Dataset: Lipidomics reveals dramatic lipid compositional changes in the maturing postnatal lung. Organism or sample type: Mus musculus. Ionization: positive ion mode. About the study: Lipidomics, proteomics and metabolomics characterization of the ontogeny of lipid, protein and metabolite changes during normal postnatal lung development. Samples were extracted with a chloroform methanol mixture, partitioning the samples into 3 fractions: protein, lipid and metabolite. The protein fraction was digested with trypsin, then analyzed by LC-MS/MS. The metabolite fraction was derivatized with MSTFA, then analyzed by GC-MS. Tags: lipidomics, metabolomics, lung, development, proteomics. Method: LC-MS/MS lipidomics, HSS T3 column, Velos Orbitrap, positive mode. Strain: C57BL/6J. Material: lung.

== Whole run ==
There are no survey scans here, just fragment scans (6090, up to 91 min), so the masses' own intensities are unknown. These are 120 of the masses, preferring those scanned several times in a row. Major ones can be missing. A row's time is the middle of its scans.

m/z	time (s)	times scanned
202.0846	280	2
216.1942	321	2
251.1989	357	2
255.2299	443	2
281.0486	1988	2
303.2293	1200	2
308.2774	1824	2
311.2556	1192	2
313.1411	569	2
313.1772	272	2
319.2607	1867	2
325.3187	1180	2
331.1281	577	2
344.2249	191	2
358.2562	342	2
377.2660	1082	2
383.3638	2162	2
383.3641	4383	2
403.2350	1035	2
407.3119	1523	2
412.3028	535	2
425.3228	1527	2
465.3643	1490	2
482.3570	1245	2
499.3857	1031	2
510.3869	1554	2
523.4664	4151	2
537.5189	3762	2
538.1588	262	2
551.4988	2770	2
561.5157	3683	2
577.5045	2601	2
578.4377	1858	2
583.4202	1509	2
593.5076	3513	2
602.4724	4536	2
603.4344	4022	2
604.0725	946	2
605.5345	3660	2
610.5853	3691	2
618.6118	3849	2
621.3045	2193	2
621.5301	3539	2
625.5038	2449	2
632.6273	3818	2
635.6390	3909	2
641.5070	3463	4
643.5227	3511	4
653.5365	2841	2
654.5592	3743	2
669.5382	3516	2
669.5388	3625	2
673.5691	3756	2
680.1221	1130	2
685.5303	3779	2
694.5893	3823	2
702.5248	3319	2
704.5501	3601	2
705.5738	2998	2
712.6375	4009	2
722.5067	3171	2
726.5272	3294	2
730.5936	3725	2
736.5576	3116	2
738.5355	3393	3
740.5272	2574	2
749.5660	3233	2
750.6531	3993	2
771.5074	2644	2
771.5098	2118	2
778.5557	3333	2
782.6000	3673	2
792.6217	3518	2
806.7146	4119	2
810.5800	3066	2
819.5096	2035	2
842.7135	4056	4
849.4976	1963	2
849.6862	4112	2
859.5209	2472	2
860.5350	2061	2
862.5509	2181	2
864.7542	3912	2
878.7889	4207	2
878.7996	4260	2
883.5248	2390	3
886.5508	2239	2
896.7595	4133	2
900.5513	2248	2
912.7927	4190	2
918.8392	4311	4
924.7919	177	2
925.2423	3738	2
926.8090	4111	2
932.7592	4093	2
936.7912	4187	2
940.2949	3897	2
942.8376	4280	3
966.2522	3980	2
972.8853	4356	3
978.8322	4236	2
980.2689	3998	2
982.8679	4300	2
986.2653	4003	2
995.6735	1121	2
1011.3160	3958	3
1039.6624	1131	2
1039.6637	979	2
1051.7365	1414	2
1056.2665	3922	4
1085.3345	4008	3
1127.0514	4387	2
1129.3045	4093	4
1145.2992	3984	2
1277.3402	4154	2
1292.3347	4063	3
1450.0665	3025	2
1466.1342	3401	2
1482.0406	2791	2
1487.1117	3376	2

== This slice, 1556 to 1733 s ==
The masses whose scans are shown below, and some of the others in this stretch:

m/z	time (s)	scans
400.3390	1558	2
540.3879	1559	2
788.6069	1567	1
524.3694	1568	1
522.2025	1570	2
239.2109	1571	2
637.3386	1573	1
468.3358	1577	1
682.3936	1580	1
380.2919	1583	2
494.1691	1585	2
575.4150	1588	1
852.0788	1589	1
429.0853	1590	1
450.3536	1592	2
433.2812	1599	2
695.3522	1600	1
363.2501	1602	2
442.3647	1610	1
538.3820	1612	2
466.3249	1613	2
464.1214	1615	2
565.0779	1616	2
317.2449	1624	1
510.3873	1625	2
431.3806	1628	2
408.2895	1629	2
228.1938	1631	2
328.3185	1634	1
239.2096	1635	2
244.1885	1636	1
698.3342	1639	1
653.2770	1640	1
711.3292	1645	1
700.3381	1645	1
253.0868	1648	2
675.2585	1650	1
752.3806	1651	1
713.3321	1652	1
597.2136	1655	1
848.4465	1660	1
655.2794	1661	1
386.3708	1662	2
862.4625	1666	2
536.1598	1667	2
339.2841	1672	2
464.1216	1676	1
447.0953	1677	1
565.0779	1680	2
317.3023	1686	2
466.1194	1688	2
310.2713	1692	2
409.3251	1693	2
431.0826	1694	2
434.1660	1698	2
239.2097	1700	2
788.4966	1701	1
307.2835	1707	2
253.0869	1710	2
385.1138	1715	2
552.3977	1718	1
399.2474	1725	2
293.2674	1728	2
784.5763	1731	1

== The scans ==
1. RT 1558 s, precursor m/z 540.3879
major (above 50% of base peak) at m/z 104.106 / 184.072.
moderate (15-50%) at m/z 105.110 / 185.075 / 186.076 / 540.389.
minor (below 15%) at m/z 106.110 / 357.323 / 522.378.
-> Losses from the precursor: H2O to 522.378. Small ions: 104.106 C5H14NO+.

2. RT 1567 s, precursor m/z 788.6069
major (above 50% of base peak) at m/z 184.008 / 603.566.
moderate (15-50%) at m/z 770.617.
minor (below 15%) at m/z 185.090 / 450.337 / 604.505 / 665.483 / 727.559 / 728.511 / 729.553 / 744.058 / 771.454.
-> Tentative composition C44H87NO8P+.

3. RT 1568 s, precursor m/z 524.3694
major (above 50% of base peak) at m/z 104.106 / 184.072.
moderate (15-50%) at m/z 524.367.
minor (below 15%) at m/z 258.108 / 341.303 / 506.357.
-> Ion formula C26H55NO7P+; adduct and structure open.
Fragment ions:
104.106 C5H14NO+
184.072 C5H15NO4P+
506.357 C26H53NO6P+ (loss of H2O)
524.367 precursor

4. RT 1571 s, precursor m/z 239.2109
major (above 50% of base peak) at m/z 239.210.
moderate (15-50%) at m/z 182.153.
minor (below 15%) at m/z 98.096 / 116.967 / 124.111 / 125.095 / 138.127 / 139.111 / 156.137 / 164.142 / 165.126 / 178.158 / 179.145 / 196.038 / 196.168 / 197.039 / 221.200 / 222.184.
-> C14H27N2O+; most likely C14H26N2O as [M+H]+. No structure assigned.
Fragment ions:
98.096 C6H12N+
124.111 C8H14N+
125.095 C8H13O+
138.127 C9H16N+
139.111 C9H15O+
164.142 C11H18N+ (loss of C3H9NO)
178.158 C12H20N+ (loss of C2H7NO)
182.153 C11H20NO+ (loss of C3H7N)
196.168 C12H22NO+ (loss of C2H5N)
221.200 C14H25N2+ (loss of H2O)
222.184 C14H24NO+ (loss of NH3)
239.210 precursor

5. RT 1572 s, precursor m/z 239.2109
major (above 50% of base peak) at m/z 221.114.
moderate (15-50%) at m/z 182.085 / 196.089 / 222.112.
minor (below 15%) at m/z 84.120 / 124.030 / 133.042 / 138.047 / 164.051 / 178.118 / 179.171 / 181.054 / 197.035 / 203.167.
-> Ion formula C14H27N2O+; adduct and structure open. A better scan would help confirm this. Much of the strong signal is not assigned to this ion.

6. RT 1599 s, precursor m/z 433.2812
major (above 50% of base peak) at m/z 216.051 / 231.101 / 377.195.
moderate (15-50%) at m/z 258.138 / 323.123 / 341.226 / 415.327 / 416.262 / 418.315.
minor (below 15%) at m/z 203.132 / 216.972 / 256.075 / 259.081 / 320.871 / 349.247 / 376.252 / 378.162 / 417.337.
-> Ion formula C28H37N2O2+; adduct and structure open. A better scan would help confirm this. Much of the strong signal is not assigned to this ion.

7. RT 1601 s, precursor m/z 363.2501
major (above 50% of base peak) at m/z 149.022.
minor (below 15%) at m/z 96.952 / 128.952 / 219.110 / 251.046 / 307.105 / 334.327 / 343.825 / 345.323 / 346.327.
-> Tentative formulas, best first: C22H35O4+ 0.11.

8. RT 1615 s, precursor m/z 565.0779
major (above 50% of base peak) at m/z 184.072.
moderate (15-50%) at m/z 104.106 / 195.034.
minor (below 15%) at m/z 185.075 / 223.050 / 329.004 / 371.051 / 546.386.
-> Tentative composition C16H27N2O16P2+. A better scan would help confirm this.
Possible structures for C16H26N2O16P2 [M+H]+ (probability):
24% dTDP-D-glucose, Cc1cn(C2CC(O)C(COP(=O)(O)OP(=O)(O)OC3OC(CO)C(O)C(O)C3O)O2)c(=O)[nH]c1=O
3% TDP-rhamnose, Cc1cn(C2OC(COP(=O)(O)OP(=O)(O)OC3OC(C)C(O)C(O)C3O)C(O)C2O)c(=O)[nH]c1=O
73% other
Fragment ions:
104.106 C5H14NO+
184.072 C5H15NO4P+

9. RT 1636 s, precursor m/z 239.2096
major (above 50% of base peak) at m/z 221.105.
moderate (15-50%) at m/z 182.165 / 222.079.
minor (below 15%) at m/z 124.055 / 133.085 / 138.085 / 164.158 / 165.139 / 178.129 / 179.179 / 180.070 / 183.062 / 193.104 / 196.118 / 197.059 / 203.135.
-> Ion formula C14H27N2O+; adduct and structure open. A better scan would help confirm this. Much of the strong signal is not assigned to this ion.

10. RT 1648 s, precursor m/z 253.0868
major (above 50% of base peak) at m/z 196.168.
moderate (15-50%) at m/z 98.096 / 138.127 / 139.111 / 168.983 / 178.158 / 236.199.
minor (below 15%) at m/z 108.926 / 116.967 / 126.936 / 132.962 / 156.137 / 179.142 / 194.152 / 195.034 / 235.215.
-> Small ions: 139.111 C9H15O+.

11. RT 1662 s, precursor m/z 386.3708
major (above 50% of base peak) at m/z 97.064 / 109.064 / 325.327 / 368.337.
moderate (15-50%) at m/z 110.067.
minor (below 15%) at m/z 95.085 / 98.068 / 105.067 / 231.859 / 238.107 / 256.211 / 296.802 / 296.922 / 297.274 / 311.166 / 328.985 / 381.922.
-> Small ions: 109.064 C7H9O+, 97.064 C6H9O+, 95.085 C7H11+.

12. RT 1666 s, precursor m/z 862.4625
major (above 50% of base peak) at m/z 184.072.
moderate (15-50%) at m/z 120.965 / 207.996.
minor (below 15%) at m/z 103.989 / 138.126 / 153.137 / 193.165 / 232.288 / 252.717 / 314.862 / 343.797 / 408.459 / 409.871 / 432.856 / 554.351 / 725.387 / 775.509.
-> Small ions: 153.137 C9H17N2+, 138.126 C9H16N+.

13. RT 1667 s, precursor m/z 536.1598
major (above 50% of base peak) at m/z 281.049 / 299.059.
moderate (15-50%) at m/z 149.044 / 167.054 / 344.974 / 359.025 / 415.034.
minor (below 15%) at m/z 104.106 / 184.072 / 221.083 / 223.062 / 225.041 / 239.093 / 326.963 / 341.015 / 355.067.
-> Small ions: 149.044 C5H9O5+, 104.106 C5H14NO+.

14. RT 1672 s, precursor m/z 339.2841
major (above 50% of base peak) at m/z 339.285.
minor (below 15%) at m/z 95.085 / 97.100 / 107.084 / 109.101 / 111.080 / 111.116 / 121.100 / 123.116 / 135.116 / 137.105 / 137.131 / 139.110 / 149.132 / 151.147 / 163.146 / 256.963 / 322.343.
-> Small ions: 139.110 C9H15O+, 137.131 C10H17+, 135.116 C10H15+, 123.116 C9H15+, 121.100 C9H13+, 111.116 C8H15+, 111.080 C7H11O+, 109.101 C8H13+, 107.084 C8H11+, 97.100 C7H13+, 95.085 C7H11+.

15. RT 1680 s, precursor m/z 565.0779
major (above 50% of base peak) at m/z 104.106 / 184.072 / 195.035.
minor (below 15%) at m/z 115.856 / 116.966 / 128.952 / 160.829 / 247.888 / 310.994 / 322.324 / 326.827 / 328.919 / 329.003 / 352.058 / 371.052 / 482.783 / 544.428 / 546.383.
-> Tentative composition C16H27N2O16P2+. A better scan would help confirm this.
Possible structures for C16H26N2O16P2 [M+H]+ (probability):
23% dTDP-D-glucose, Cc1cn(C2CC(O)C(COP(=O)(O)OP(=O)(O)OC3OC(CO)C(O)C(O)C3O)O2)c(=O)[nH]c1=O
77% other
Fragment ions:
104.106 C5H14NO+
184.072 C5H15NO4P+
328.919 C5H3N2O11P2+
329.003 C8H13NO9P2+•
371.052 C14H17N2O6P2+

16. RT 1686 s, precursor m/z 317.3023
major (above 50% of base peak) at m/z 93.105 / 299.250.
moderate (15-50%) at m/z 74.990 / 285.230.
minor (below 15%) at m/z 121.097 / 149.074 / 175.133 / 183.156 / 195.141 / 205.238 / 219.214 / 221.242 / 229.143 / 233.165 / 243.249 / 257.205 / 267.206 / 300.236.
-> Tentative composition C19H41O3+. Much of the strong signal is not assigned to this ion.

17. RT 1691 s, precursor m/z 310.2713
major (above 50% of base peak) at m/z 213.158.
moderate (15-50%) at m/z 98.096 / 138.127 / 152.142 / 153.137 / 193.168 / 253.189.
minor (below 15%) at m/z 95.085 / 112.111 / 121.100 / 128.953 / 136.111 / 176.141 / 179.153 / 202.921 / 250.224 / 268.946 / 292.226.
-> Tentative composition C19H36NO2+. A better scan would help confirm this.

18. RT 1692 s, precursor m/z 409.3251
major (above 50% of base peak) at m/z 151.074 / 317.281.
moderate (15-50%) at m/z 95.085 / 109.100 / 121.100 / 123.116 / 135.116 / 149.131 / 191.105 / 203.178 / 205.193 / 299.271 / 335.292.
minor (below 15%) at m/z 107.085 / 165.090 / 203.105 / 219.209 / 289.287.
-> Probably MG 22:3, C25H44O4, as [M+H]+.
Fragment ions:
95.085 C7H11+
107.085 C8H11+
109.100 C8H13+
121.100 C9H13+
123.116 C9H15+
135.116 C10H15+
149.131 C11H17+
151.074 C9H11O2+
165.090 C10H13O2+
191.105 C12H15O2+
203.105 C13H15O2+
203.178 C15H23+
205.193 C15H25+
219.209 C16H27+
289.287 C21H37+
299.271 C22H35+
317.281 C22H37O+ (loss of C3H8O3)
335.292 C22H39O2+ (loss of C3H6O2)

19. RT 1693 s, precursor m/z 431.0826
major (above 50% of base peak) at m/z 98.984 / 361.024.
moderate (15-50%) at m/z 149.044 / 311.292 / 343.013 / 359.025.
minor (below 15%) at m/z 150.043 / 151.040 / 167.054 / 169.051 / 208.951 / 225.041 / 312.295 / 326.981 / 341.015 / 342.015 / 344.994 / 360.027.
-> Reads as metal adduct ion.

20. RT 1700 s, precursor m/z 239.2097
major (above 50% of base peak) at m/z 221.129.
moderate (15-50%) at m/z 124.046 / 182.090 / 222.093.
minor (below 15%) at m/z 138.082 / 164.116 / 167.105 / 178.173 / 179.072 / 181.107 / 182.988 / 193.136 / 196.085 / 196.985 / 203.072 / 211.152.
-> Ion formula C14H27N2O+; adduct and structure open. A better scan would help confirm this. Much of the strong signal is not assigned to this ion.

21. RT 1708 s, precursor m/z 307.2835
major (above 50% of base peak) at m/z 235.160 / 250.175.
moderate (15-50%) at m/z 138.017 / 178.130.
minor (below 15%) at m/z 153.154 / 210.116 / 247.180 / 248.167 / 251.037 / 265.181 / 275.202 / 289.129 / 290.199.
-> Ion formula C18H35N4+; adduct and structure open. A better scan would help confirm this. Much of the strong signal is not assigned to this ion.

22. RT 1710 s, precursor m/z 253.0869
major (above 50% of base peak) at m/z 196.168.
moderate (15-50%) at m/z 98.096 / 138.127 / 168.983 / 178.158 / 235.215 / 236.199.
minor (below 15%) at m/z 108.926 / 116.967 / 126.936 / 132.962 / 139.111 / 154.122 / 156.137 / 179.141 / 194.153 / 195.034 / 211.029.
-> Small ions: 139.111 C9H15O+.

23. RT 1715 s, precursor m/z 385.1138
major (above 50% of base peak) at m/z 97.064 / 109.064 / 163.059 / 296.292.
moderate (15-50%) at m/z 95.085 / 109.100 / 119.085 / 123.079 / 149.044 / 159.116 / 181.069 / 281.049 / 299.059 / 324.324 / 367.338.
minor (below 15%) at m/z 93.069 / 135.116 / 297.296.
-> Small ions: 159.116 C12H15+, 135.116 C10H15+, 123.079 C8H11O+, 119.085 C9H11+, 109.100 C8H13+, 109.064 C7H9O+, 97.064 C6H9O+, 95.085 C7H11+, 93.069 C7H9+.

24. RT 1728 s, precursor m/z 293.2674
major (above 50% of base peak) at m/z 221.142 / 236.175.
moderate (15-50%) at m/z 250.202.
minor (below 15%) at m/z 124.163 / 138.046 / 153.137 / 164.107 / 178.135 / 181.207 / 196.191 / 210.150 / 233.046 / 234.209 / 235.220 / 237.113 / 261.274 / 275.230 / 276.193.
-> Ion formula C17H33N4+; adduct and structure open. A better scan would help confirm this. Much of the strong signal is not assigned to this ion.

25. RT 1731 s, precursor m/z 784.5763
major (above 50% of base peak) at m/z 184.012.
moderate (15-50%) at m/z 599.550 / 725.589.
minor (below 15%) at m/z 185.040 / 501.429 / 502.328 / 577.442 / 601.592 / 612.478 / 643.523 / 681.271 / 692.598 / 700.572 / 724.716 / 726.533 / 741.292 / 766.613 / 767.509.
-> Tentatively the lipid PC 34:0 (C42H84NO8P, [M+Na]+).
Fragment ions:
184.012 C5H8NNaO3P+
599.550 C37H76O3P+
726.533 C39H78NNaO7P+ (loss of C3H6O)

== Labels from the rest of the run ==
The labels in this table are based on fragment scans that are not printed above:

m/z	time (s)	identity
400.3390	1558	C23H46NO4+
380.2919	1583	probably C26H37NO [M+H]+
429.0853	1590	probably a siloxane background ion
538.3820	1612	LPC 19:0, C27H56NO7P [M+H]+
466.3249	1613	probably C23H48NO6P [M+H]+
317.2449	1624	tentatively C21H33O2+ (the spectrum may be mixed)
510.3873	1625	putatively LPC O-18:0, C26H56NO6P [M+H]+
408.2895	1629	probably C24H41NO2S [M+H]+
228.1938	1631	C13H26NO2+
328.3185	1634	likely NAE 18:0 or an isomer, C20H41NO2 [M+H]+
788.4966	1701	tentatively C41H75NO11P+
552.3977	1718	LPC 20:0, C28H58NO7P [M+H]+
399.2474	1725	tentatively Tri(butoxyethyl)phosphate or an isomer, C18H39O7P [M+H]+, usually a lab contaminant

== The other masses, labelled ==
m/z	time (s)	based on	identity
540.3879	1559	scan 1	no label
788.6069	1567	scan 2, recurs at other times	tentatively C44H87NO8P+ (perhaps background, or a peak's tail)
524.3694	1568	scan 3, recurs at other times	C26H55NO7P+ (perhaps background, or a peak's tail)
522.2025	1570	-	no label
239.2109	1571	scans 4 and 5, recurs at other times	probably C14H26N2O [M+H]+ (perhaps background, or a peak's tail)
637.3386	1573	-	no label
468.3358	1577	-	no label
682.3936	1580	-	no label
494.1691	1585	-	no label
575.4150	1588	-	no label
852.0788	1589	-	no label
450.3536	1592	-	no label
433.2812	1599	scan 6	probably C28H37N2O2+ (the spectrum may be mixed)
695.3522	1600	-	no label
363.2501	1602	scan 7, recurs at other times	no label (perhaps background, or a peak's tail)
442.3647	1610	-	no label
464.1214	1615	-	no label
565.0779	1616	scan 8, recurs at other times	tentatively C16H27N2O16P2+ (perhaps background, or a peak's tail)
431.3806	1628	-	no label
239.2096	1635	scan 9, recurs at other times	probably C14H27N2O+ (the spectrum may be mixed) (perhaps background, or a peak's tail)
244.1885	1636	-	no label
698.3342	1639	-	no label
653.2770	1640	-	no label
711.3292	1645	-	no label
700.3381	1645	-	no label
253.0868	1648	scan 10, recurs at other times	no label (perhaps background, or a peak's tail)
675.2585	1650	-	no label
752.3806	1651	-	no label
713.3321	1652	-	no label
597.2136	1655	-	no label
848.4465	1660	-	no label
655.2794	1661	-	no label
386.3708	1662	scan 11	no label
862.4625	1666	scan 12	no label
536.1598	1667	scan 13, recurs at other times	no label (perhaps background, or a peak's tail)
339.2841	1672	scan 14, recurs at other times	no label (perhaps background, or a peak's tail)
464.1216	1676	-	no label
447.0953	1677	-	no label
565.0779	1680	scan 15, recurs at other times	tentatively C16H27N2O16P2+ (perhaps background, or a peak's tail)
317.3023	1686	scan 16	tentatively C19H41O3+ (the spectrum may be mixed)
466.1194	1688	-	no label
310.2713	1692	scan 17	tentatively C19H36NO2+
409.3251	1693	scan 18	likely MG 22:3, C25H44O4 [M+H]+
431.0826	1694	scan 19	probably a metal adduct ion
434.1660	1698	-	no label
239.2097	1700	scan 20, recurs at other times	probably C14H27N2O+ (the spectrum may be mixed) (perhaps background, or a peak's tail)
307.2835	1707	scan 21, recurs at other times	probably C18H35N4+ (the spectrum may be mixed) (perhaps background, or a peak's tail)
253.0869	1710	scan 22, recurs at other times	no label (perhaps background, or a peak's tail)
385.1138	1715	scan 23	no label
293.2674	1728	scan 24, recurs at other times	probably C17H33N4+ (the spectrum may be mixed) (perhaps background, or a peak's tail)
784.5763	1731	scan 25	tentatively PC 34:0, C42H84NO8P [M+Na]+